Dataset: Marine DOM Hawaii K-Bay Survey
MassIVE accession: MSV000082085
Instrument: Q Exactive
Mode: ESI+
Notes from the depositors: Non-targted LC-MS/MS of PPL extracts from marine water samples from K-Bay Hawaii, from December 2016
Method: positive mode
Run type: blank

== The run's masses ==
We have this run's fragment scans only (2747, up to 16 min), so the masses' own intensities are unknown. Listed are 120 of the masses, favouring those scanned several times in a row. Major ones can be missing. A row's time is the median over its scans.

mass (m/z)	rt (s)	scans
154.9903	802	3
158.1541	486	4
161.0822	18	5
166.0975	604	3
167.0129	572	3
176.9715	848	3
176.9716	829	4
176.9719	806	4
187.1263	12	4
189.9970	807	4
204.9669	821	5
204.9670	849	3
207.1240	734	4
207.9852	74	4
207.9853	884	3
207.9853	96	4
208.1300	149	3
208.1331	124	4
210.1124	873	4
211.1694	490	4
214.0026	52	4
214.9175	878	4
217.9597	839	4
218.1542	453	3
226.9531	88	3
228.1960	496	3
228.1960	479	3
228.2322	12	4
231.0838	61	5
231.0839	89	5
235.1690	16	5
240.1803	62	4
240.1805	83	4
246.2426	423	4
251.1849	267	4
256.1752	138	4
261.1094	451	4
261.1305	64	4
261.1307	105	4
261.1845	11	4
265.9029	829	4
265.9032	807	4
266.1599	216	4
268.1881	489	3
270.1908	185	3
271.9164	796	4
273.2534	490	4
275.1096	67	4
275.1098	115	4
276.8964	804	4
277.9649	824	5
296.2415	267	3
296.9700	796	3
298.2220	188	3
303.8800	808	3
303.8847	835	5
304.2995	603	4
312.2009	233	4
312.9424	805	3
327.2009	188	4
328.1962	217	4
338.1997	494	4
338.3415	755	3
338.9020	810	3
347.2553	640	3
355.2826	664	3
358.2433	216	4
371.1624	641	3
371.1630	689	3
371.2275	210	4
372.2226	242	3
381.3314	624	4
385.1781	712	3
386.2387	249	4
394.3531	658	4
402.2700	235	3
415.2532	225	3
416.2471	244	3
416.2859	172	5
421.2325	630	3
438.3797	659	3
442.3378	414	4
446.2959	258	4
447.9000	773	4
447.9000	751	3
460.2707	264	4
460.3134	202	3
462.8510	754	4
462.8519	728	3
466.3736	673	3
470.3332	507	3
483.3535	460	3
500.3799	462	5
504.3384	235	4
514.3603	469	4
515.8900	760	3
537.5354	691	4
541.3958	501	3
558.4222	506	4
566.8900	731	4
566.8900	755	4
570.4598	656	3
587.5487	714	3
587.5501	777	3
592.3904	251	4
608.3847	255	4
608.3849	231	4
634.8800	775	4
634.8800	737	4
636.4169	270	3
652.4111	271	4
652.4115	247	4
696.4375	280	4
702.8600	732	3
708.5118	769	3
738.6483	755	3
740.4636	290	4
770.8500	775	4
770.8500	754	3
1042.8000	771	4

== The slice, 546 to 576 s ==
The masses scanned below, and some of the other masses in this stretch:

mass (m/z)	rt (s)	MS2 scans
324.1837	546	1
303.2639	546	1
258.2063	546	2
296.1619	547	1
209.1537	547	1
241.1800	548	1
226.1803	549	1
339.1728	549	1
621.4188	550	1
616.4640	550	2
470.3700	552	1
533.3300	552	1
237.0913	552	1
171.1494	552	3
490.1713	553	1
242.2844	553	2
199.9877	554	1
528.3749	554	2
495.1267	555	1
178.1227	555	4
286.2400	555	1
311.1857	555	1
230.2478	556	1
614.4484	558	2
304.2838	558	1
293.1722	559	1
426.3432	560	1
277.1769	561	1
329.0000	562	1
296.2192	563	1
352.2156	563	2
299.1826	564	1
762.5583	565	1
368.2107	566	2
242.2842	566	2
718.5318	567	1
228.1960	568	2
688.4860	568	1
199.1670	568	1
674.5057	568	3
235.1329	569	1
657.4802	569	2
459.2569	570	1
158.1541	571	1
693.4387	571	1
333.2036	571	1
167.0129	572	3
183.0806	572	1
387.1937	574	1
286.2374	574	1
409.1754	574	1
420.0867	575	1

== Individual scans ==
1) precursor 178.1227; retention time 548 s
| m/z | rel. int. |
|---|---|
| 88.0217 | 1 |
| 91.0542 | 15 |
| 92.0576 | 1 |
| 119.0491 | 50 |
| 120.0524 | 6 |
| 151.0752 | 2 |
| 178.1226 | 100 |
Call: Composition C11H16NO+; not identified further. Confidence 1.00.
Assigned peaks: 91.0542 C7H7+ loss of C4H9NO | 119.0491 C8H7O+ loss of C3H9N | 178.1226 precursor
Chance of each structure for C11H16NO [M]+: (3-formylphenyl)methyl-trimethylazanium, C[N+](C)(C)Cc1cccc(C=O)c1 34% | (2-formylphenyl)methyl-trimethylazanium, C[N+](C)(C)Cc1ccccc1C=O 27% | trimethyl(phenacyl)azanium, C[N+](C)(C)CC(=O)c1ccccc1 16% | (4-formylphenyl)methyl-trimethylazanium, C[N+](C)(C)Cc1ccc(C=O)cc1 4% | not listed 19%

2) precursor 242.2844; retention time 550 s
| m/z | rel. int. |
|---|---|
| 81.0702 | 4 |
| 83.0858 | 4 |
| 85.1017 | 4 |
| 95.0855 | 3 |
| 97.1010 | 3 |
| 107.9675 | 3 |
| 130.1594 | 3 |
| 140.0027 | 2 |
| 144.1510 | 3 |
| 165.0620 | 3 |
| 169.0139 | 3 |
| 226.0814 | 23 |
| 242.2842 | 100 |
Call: Composition C16H36N+; not identified further.

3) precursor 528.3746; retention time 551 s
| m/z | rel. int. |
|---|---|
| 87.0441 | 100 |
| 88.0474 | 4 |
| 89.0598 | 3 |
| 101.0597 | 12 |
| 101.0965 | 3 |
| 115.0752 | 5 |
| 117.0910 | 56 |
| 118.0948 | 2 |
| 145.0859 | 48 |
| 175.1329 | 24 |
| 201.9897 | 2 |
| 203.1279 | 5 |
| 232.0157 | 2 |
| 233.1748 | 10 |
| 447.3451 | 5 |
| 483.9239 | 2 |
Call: C25H54NO10+; most likely C25H50O10 as [M+NH4]+. No structure assigned. Confidence 0.86.
Assigned peaks: 87.0441 C4H7O2+ | 101.0597 C5H9O2+ | 115.0752 C6H11O2+ | 117.0910 C6H13O2+ | 145.0859 C7H13O3+ | 175.1329 C9H19O3+ | 203.1279 C10H19O4+ | 233.1748 C12H25O4+

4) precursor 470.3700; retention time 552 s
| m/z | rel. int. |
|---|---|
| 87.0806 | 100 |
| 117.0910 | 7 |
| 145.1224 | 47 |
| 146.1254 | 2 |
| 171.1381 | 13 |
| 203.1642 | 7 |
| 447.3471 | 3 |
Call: C23H52NO8+; most likely C23H48O8 as [M+NH4]+. No structure assigned. Confidence 0.90. Class: Organooxygen compounds.
Assigned peaks: 87.0806 C5H11O+ | 117.0910 C6H13O2+ | 145.1224 C8H17O2+ | 171.1381 C10H19O2+ | 203.1642 C11H23O3+
Chance of each structure for C23H48O8 [M+NH4]+: CCOCC(C)OCC(C)OCC(C)OCC(C)OCC(C)OCC(C)OCC(C)O 25% | CCOC(C)COC(C)COC(C)COC(C)COC(C)COC(C)COC(C)CO 7% | not listed 68%

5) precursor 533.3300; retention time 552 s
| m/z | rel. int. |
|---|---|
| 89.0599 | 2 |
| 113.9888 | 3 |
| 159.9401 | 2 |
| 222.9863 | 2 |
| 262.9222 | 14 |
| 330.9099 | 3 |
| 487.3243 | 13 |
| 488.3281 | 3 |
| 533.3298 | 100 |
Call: Comes out with scan 3, and together they fit one molecule, C25H50O10, as [M+NH4]+ there and [M+Na]+ here. The ion is then C25H50NaO10+.

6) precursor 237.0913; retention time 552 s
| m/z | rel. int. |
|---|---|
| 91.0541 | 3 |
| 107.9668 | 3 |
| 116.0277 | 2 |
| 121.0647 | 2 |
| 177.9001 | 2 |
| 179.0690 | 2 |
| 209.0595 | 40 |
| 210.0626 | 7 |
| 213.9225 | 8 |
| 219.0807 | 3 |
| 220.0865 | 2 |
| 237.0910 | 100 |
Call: C16H13O2+; most likely C16H12O2 as [M+H]+. No structure assigned. Confidence 0.73.
Assigned peaks: 91.0541 C7H7+ | 121.0647 C8H9O+ | 209.0595 C14H9O2+ loss of C2H4 | 219.0807 C16H11O+ loss of H2O | 237.0910 precursor
Chance of each structure for C16H12O2 [M+H]+: 1-prop-2-enylxanthen-9-one, C=CCc1cccc2oc3ccccc3c(=O)c12 25% | 2-Ethylanthraquinone, CCc1ccc2c(c1)C(=O)c1ccccc1C2=O 22% | 4-prop-2-enylxanthen-9-one, C=CCc1cccc2c(=O)c3ccccc3oc12 10% | not listed 43%

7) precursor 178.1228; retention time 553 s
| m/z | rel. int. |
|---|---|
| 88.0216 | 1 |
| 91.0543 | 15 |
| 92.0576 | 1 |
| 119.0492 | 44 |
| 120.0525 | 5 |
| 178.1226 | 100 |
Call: Composition C11H16NO+; not identified further. Confidence 1.00.
Assigned peaks: 91.0543 C7H7+ loss of C4H9NO | 119.0492 C8H7O+ loss of C3H9N | 178.1226 precursor

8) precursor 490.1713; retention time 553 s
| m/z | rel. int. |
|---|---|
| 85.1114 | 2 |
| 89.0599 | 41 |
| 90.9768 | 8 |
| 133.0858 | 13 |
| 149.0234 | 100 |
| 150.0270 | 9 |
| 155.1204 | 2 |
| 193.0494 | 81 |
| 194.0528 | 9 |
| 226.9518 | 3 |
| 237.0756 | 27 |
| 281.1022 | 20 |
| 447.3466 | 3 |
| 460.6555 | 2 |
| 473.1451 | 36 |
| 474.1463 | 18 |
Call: C24H28NO10+; most likely C24H24O10 as [M+NH4]+. No structure assigned. Confidence 0.96. Class: Carboxylic acids and derivatives.
Assigned peaks: 89.0599 C4H9O2+ | 133.0858 C6H13O3+ | 149.0234 C8H5O3+ | 193.0494 C10H9O4+ | 237.0756 C12H13O5+ | 281.1022 C14H17O6+ | 473.1451 C24H25O10+ loss of NH3

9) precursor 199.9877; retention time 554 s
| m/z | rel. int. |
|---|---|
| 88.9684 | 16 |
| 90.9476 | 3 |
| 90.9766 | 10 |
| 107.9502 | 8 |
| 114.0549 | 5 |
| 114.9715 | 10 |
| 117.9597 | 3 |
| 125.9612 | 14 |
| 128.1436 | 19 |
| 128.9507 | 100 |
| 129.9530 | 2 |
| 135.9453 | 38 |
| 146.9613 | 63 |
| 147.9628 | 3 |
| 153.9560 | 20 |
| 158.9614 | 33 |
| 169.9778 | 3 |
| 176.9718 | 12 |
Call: Likely inorganic or metal-containing ion. Confidence 0.80.

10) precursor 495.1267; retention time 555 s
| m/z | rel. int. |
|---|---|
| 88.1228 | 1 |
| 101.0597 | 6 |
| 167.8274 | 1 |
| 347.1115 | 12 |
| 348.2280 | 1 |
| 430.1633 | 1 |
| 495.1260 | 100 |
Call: Elutes with scan 8, and the two masses fit one molecule, C24H24O10, as [M+NH4]+ there and [M+Na]+ here. The ion is then C24H24NaO10+.
Assigned peaks: 101.0597 C5H9O2+ | 495.1260 precursor

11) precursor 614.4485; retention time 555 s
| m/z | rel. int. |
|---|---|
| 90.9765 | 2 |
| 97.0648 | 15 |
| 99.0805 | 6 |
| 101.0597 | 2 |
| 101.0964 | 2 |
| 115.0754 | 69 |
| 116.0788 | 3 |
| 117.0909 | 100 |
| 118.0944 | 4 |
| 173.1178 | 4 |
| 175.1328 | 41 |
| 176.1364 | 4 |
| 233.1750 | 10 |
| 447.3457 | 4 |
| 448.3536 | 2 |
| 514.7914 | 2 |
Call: C30H64NO11+; most likely C30H60O11 as [M+NH4]+. No structure assigned. Confidence 0.94. Class: Organooxygen compounds.
Assigned peaks: 97.0648 C6H9O+ | 99.0805 C6H11O+ | 115.0754 C6H11O2+ | 117.0909 C6H13O2+ | 175.1328 C9H19O3+ | 233.1750 C12H25O4+
Chance of each structure for C30H60O11 [M+NH4]+: CC(O)COC(C)COC(C)COC(C)COC(C)COC(C)COC(C)COC(C)COC(C)COCC1CO1 (in silico) 14% | CC(CO)OCC(C)OCC(C)OCC(C)OCC(C)OCC(C)OCC(C)OCC(C)OCC(C)OCC1CO1 (in silico) 3% | not listed 83%

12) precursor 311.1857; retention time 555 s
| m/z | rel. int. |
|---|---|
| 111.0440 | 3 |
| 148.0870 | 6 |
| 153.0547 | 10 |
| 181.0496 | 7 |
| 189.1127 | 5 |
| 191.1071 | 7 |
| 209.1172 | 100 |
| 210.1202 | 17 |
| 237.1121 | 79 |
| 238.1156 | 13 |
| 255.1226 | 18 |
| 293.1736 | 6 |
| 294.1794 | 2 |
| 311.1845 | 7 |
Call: Ion formula probably C17H27O5+. Confidence 0.83.
Assigned peaks: 153.0547 C8H9O3+ | 181.0496 C9H9O4+ | 189.1127 C9H17O4+ | 191.1071 C12H15O2+ | 209.1172 C12H17O3+ | 237.1121 C13H17O4+ loss of C4H10O | 255.1226 C13H19O5+ loss of C4H8 | 293.1736 C17H25O4+ loss of H2O | 311.1845 precursor

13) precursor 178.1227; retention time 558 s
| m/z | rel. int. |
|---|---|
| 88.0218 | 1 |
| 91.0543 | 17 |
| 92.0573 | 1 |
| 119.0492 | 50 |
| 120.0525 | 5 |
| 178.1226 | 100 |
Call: Composition C11H16NO+; not identified further. Confidence 1.00.
Assigned peaks: 91.0543 C7H7+ loss of C4H9NO | 119.0492 C8H7O+ loss of C3H9N | 178.1226 precursor

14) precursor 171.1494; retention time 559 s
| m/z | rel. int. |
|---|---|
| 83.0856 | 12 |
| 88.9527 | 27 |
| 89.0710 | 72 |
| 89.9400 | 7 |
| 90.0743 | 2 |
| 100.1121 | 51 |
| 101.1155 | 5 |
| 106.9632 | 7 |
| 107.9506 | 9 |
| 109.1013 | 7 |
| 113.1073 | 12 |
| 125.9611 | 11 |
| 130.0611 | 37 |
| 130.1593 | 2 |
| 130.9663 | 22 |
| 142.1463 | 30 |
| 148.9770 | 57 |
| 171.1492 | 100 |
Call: C9H19N2O+; most likely C9H18N2O as [M+H]+. No structure assigned. Confidence 0.94.
Assigned peaks: 83.0856 C6H11+ loss of C3H8N2O | 89.0710 C3H9N2O+ loss of C6H10 | 100.1121 C6H14N+ loss of C3H5NO | 109.1013 C8H13+ loss of CH6N2O | 113.1073 C6H13N2+ loss of C3H6O | 171.1492 precursor
Chance of each structure for C9H18N2O [M+H]+: 2-amino-N-cyclohexylpropanamide, CC(N)C(=O)NC1CCCCC1 20% | 1-Cyclohexyl-3-ethylurea, CCNC(=O)NC1CCCCC1 8% | not listed 72%

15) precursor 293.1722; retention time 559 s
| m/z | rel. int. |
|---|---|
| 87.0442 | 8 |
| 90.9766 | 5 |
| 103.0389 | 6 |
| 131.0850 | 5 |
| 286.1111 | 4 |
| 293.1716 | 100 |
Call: Ion formula probably C15H26NaO4+. Confidence 0.52.
Assigned peaks: 87.0442 C4H7O2+ | 103.0389 C4H7O3+ | 131.0850 C10H11+ | 293.1716 precursor

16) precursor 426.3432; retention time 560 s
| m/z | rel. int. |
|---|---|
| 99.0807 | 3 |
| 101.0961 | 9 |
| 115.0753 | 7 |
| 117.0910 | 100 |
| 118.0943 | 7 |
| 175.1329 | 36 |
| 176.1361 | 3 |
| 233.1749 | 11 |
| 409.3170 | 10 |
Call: C21H48NO7+; most likely C21H44O7 as [M+NH4]+. No structure assigned. Confidence 0.98. Class: Organooxygen compounds.
Assigned peaks: 101.0961 C6H13O+ | 115.0753 C6H11O2+ | 117.0910 C6H13O2+ | 175.1329 C9H19O3+ | 233.1749 C12H25O4+ | 409.3170 C21H45O7+ loss of NH3
Chance of each structure for C21H44O7 [M+NH4]+: CC(O)COC(C)COC(C)COC(C)COC(C)COC(C)COC(C)C (in silico) 14% | CC(C)OC(C)COC(C)COC(C)COC(C)COC(C)COC(C)CO 6% | CCCOCC(C)OCC(C)OCC(C)OCC(C)OCC(C)OCC(C)O (in silico) 5% | CCCOC(C)COC(C)COC(C)COC(C)COC(C)COC(C)CO (in silico) 3% | not listed 72%

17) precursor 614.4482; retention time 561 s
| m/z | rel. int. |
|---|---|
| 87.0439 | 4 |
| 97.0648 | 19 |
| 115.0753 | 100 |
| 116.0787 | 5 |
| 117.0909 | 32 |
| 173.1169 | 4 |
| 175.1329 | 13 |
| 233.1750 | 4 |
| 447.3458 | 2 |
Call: C30H64NO11+; most likely C30H60O11 as [M+NH4]+. No structure assigned. Confidence 0.95. Class: Organooxygen compounds.
Assigned peaks: 97.0648 C6H9O+ | 115.0753 C6H11O2+ | 117.0909 C6H13O2+ | 175.1329 C9H19O3+ | 233.1750 C12H25O4+
Chance of each structure for C30H60O11 [M+NH4]+: CC(O)COC(C)COC(C)COC(C)COC(C)COC(C)COC(C)COC(C)COC(C)COCC1CO1 (in silico) 14% | CC(CO)OCC(C)OCC(C)OCC(C)OCC(C)OCC(C)OCC(C)OCC(C)OCC(C)OCC1CO1 (in silico) 3% | not listed 83%

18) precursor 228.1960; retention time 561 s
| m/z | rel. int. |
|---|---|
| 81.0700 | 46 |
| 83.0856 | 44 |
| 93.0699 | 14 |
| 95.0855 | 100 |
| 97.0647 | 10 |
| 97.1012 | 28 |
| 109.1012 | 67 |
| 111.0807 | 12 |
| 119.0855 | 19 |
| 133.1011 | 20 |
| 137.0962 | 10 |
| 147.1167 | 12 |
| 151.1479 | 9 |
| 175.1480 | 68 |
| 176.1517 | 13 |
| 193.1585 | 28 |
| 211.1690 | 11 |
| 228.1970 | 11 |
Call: Composition C13H26NO2+; not identified further. Confidence 1.00. Class: Fatty Acyls.
Assigned peaks: 81.0700 C6H9+ | 83.0856 C6H11+ | 93.0699 C7H9+ | 95.0855 C7H11+ | 97.0647 C6H9O+ | 97.1012 C7H13+ | 109.1012 C8H13+ | 111.0807 C7H11O+ | 119.0855 C9H11+ | 133.1011 C10H13+ | 147.1167 C11H15+ | 151.1479 C11H19+ loss of C2H7NO2 | 175.1480 C13H19+ loss of 2 H2O + NH3 | 193.1585 C13H21O+ loss of H2O + NH3 | 211.1690 C13H23O2+ loss of NH3 | 228.1970 precursor

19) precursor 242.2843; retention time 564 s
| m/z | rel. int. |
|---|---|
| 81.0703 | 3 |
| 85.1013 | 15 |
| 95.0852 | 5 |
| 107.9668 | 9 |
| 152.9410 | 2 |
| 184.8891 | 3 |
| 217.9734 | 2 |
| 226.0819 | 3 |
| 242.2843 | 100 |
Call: Composition C16H36N+; not identified further. A better scan would help confirm this.

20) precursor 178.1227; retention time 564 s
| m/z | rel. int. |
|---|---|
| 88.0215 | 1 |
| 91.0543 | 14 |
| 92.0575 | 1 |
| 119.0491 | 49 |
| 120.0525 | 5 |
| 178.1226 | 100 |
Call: Composition C11H16NO+; not identified further. Confidence 1.00.
Assigned peaks: 91.0543 C7H7+ loss of C4H9NO | 119.0491 C8H7O+ loss of C3H9N | 178.1226 precursor
Chance of each structure for C11H16NO [M]+: trimethyl(phenacyl)azanium, C[N+](C)(C)CC(=O)c1ccccc1 15% | (2-formylphenyl)methyl-trimethylazanium, C[N+](C)(C)Cc1ccccc1C=O 5% | not listed 80%

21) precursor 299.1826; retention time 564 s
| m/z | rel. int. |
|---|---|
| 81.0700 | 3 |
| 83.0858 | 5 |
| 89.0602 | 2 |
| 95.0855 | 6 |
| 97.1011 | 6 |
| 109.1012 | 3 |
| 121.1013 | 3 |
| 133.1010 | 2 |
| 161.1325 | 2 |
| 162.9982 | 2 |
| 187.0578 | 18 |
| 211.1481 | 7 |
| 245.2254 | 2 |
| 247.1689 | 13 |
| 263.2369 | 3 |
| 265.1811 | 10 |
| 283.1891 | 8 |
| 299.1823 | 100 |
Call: Small ions: 161.1325 C12H17+, 133.1010 C10H13+, 121.1013 C9H13+, 109.1012 C8H13+, 97.1011 C7H13+, 95.0855 C7H11+, 89.0602 C4H9O2+, 83.0858 C6H11+, 81.0700 C6H9+.

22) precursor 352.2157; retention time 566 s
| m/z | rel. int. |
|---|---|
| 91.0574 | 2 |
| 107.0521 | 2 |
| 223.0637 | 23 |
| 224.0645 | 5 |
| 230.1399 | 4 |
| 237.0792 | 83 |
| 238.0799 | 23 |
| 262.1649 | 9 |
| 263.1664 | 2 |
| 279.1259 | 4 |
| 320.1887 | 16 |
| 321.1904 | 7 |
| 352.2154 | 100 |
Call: Ranked ion formulas (unconfirmed): C16H34NO5S+ 0.12.

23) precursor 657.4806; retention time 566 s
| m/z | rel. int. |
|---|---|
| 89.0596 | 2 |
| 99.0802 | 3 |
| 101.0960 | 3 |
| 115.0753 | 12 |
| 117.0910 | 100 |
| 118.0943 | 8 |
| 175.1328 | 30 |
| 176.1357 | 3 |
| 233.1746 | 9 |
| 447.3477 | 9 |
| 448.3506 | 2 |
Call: Likely PPG (11), CC(O)COC(C)COC(C)COC(C)COC(C)COC(C)COC(C)COC(C)COC(C)COC(C)COC(C)CO (C33H68O12, [M+H]+). Confidence 0.88. Class: Organooxygen compounds.
Assigned peaks: 115.0753 C6H11O2+ | 117.0910 C6H13O2+ | 175.1328 C9H19O3+ | 233.1746 C12H25O4+
Chance of each structure for C33H68O12 [M+H]+: PPG (11), CC(O)COC(C)COC(C)COC(C)COC(C)COC(C)COC(C)COC(C)COC(C)COC(C)COC(C)CO 88% | not listed 12%

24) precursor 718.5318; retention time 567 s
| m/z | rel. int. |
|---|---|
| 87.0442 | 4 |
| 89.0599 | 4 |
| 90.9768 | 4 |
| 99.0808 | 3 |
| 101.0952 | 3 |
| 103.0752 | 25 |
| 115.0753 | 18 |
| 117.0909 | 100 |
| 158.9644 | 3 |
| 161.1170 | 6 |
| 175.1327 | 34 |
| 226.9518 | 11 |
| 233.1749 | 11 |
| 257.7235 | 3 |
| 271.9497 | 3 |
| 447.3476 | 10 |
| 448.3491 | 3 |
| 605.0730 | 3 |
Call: C35H76NO13+; most likely C35H72O13 as [M+NH4]+. No structure assigned. Confidence 0.95.
Assigned peaks: 89.0599 C4H9O2+ | 103.0752 C5H11O2+ | 115.0753 C6H11O2+ | 117.0909 C6H13O2+ | 161.1170 C8H17O3+ | 175.1327 C9H19O3+ | 233.1749 C12H25O4+
Chance of each structure for C35H72O13 [M+NH4]+: CC(O)COC(C)COC(C)COC(C)COC(C)COC(C)COC(C)COC(C)COC(C)COC(C)COC(C)COCCO (in silico) 12% | CC(CO)OCC(C)OCC(C)OCC(C)OCC(C)OCC(C)OCC(C)OCC(C)OCC(C)OCC(C)OCC(C)OCCO (in silico) 4% | not listed 84%

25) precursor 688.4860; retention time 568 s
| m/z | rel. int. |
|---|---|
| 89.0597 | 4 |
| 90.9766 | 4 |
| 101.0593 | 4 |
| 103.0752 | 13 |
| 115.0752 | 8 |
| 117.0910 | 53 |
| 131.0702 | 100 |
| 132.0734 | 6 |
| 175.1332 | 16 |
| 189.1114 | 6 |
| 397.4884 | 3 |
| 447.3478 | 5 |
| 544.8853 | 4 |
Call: C33H70NO13+; most likely C33H66O13 as [M+NH4]+. No structure assigned. Confidence 0.96.
Assigned peaks: 101.0593 C5H9O2+ | 103.0752 C5H11O2+ | 115.0752 C6H11O2+ | 117.0910 C6H13O2+ | 131.0702 C6H11O3+ | 175.1332 C9H19O3+ | 189.1114 C9H17O4+
Chance of each structure for C33H66O13 [M+NH4]+: CC(O)COC(C)COC(C)COC(C)COC(C)COC(C)COC(C)COC(C)COC(C)COC(C)COC(C)C(=O)O (in silico) 12% | CC(O)COC(C)COC(C)COC(C)COC(C)COC(C)COC(C)COC(C)COC(C)COC(C)COCCC(=O)O 6% | not listed 82%

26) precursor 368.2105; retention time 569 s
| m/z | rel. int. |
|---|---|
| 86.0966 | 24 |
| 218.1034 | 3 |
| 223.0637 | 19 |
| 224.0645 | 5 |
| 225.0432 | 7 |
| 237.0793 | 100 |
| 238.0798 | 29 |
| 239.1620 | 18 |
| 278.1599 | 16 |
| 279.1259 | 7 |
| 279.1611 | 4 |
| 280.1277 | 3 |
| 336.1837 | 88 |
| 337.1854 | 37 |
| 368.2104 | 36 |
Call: Neutral losses: CH4O to 336.1837. Small ions: 86.0966 C5H12N+. Commonly read as 86.0966 (leucine or isoleucine immonium), though other structures fit.

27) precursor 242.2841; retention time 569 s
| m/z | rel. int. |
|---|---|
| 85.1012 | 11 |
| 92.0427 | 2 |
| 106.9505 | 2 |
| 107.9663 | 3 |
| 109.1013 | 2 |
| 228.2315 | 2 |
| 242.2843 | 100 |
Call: Composition C16H36N+; not identified further.

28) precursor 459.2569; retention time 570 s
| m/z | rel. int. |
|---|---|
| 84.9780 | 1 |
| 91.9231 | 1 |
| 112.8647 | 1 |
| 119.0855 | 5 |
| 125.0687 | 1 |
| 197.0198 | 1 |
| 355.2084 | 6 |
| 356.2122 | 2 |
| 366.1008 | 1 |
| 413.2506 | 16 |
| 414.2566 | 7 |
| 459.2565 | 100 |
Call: Neutral losses: CH2O2 to 413.2506. Small ions: 119.0855 C9H11+.

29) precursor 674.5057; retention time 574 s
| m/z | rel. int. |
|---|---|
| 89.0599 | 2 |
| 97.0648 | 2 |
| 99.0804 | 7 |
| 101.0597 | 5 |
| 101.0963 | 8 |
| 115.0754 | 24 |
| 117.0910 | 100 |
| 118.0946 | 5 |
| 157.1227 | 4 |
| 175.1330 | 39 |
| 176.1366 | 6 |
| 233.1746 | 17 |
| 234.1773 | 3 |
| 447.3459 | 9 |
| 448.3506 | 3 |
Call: Appears at about the same time as scan 23, and the two masses fit one molecule, C33H68O12, as [M+H]+ there and [M+NH4]+ here. Likely PPG (11), CC(O)COC(C)COC(C)COC(C)COC(C)COC(C)COC(C)COC(C)COC(C)COC(C)COC(C)CO (C33H68O12, [M+NH4]+). Confidence 0.70. Class: Organooxygen compounds.
Assigned peaks: 99.0804 C6H11O+ | 101.0597 C5H9O2+ | 101.0963 C6H13O+ | 115.0754 C6H11O2+ | 117.0910 C6H13O2+ | 157.1227 C9H17O2+ | 175.1330 C9H19O3+ | 233.1746 C12H25O4+
Chance of each structure for C33H68O12 [M+NH4]+: PPG (11), CC(O)COC(C)COC(C)COC(C)COC(C)COC(C)COC(C)COC(C)COC(C)COC(C)COC(C)CO 70% | not listed 30%

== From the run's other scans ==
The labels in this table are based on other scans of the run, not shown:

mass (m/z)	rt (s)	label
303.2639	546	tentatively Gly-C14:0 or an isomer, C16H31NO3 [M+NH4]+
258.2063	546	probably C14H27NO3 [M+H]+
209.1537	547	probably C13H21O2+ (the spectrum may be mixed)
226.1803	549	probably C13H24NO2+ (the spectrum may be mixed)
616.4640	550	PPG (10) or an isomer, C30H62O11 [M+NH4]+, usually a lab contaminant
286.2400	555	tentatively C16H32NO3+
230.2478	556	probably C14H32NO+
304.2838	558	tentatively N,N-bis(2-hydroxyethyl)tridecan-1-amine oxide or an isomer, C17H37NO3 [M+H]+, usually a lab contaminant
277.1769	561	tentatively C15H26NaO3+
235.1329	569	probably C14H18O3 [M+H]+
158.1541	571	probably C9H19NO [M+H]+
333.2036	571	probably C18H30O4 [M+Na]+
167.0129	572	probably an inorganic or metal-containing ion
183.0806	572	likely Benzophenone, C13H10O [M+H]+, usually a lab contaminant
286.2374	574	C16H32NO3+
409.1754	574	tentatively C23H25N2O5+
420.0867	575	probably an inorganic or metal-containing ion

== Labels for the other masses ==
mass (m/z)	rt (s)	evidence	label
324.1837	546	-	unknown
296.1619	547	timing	probably [M+K]+ of the molecule that gives 258.2063 (C14H27NO3)
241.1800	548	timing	probably [M+H-NH3]+ of the molecule that gives 258.2063 (C14H27NO3)
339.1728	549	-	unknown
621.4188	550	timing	probably [M+Na]+ of the molecule that gives 616.4640 (PPG (10) or an isomer), usually a lab contaminant
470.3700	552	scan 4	probably C23H48O8 [M+NH4]+, in a PEG-type series, so probably a contaminant
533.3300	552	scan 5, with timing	probably [M+Na]+ of the molecule that gives 528.3749 (C25H50O10)
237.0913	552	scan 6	probably C16H12O2 [M+H]+
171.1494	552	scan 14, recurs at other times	probably C9H18N2O [M+H]+ (perhaps background, or a peak's tail)
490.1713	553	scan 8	probably C24H24O10 [M+NH4]+
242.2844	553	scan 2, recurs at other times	probably C16H36N+ (perhaps background, or a peak's tail)
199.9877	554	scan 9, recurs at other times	probably an inorganic or metal-containing ion (perhaps background, or a peak's tail)
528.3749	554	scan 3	probably C25H50O10 [M+NH4]+
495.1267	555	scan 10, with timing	probably [M+Na]+ of the molecule that gives 490.1713 (C24H24O10)
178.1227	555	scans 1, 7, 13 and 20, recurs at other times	C11H16NO+ (perhaps background, or a peak's tail)
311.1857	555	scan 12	tentatively C17H27O5+
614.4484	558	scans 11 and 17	probably C30H60O11 [M+NH4]+
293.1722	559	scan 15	tentatively C15H26NaO4+
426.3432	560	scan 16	probably C21H44O7 [M+NH4]+, in a PEG-type series, so probably a contaminant
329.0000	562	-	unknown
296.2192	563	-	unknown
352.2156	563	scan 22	unknown
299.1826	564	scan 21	unknown
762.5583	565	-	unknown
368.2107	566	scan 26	unknown
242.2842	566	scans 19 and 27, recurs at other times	probably C16H36N+ (perhaps background, or a peak's tail)
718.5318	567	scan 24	probably C35H72O13 [M+NH4]+
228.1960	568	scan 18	C13H26NO2+
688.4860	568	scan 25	probably C33H66O13 [M+NH4]+
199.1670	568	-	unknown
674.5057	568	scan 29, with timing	probably [M+NH4]+ of the molecule that gives 657.4802 (likely PPG (11)), usually a lab contaminant
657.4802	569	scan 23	likely PPG (11), C33H68O12 [M+H]+, usually a lab contaminant
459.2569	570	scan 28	unknown
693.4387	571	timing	probably [M+Na]+ of the molecule that gives 688.4860 (C33H66O13)
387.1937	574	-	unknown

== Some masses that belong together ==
- At 546 s, 3 masses probably come from one molecule, C14H27NO3: 258.2063 [M+H]+, 296.1619 [M+K]+ and 241.1800 [M+H-NH3]+.
- At 550 s, 2 masses probably come from one molecule, PPG (10) or an isomer (C30H62O11), usually a lab contaminant: 616.4640 [M+NH4]+ and 621.4188 [M+Na]+.
- At 553 s, 2 masses probably come from one molecule, C24H24O10: 490.1713 [M+NH4]+ and 495.1267 [M+Na]+.
- At 554 s, 2 masses probably come from one molecule, C25H50O10: 528.3749 [M+NH4]+ and 533.3300 [M+Na]+.
- At 568 s, 2 masses probably come from one molecule, C33H66O13: 688.4860 [M+NH4]+ and 693.4387 [M+Na]+.
- At 569 s, 2 masses probably come from one molecule, likely PPG (11) (C33H68O12), usually a lab contaminant: 657.4802 [M+H]+ and 674.5057 [M+NH4]+.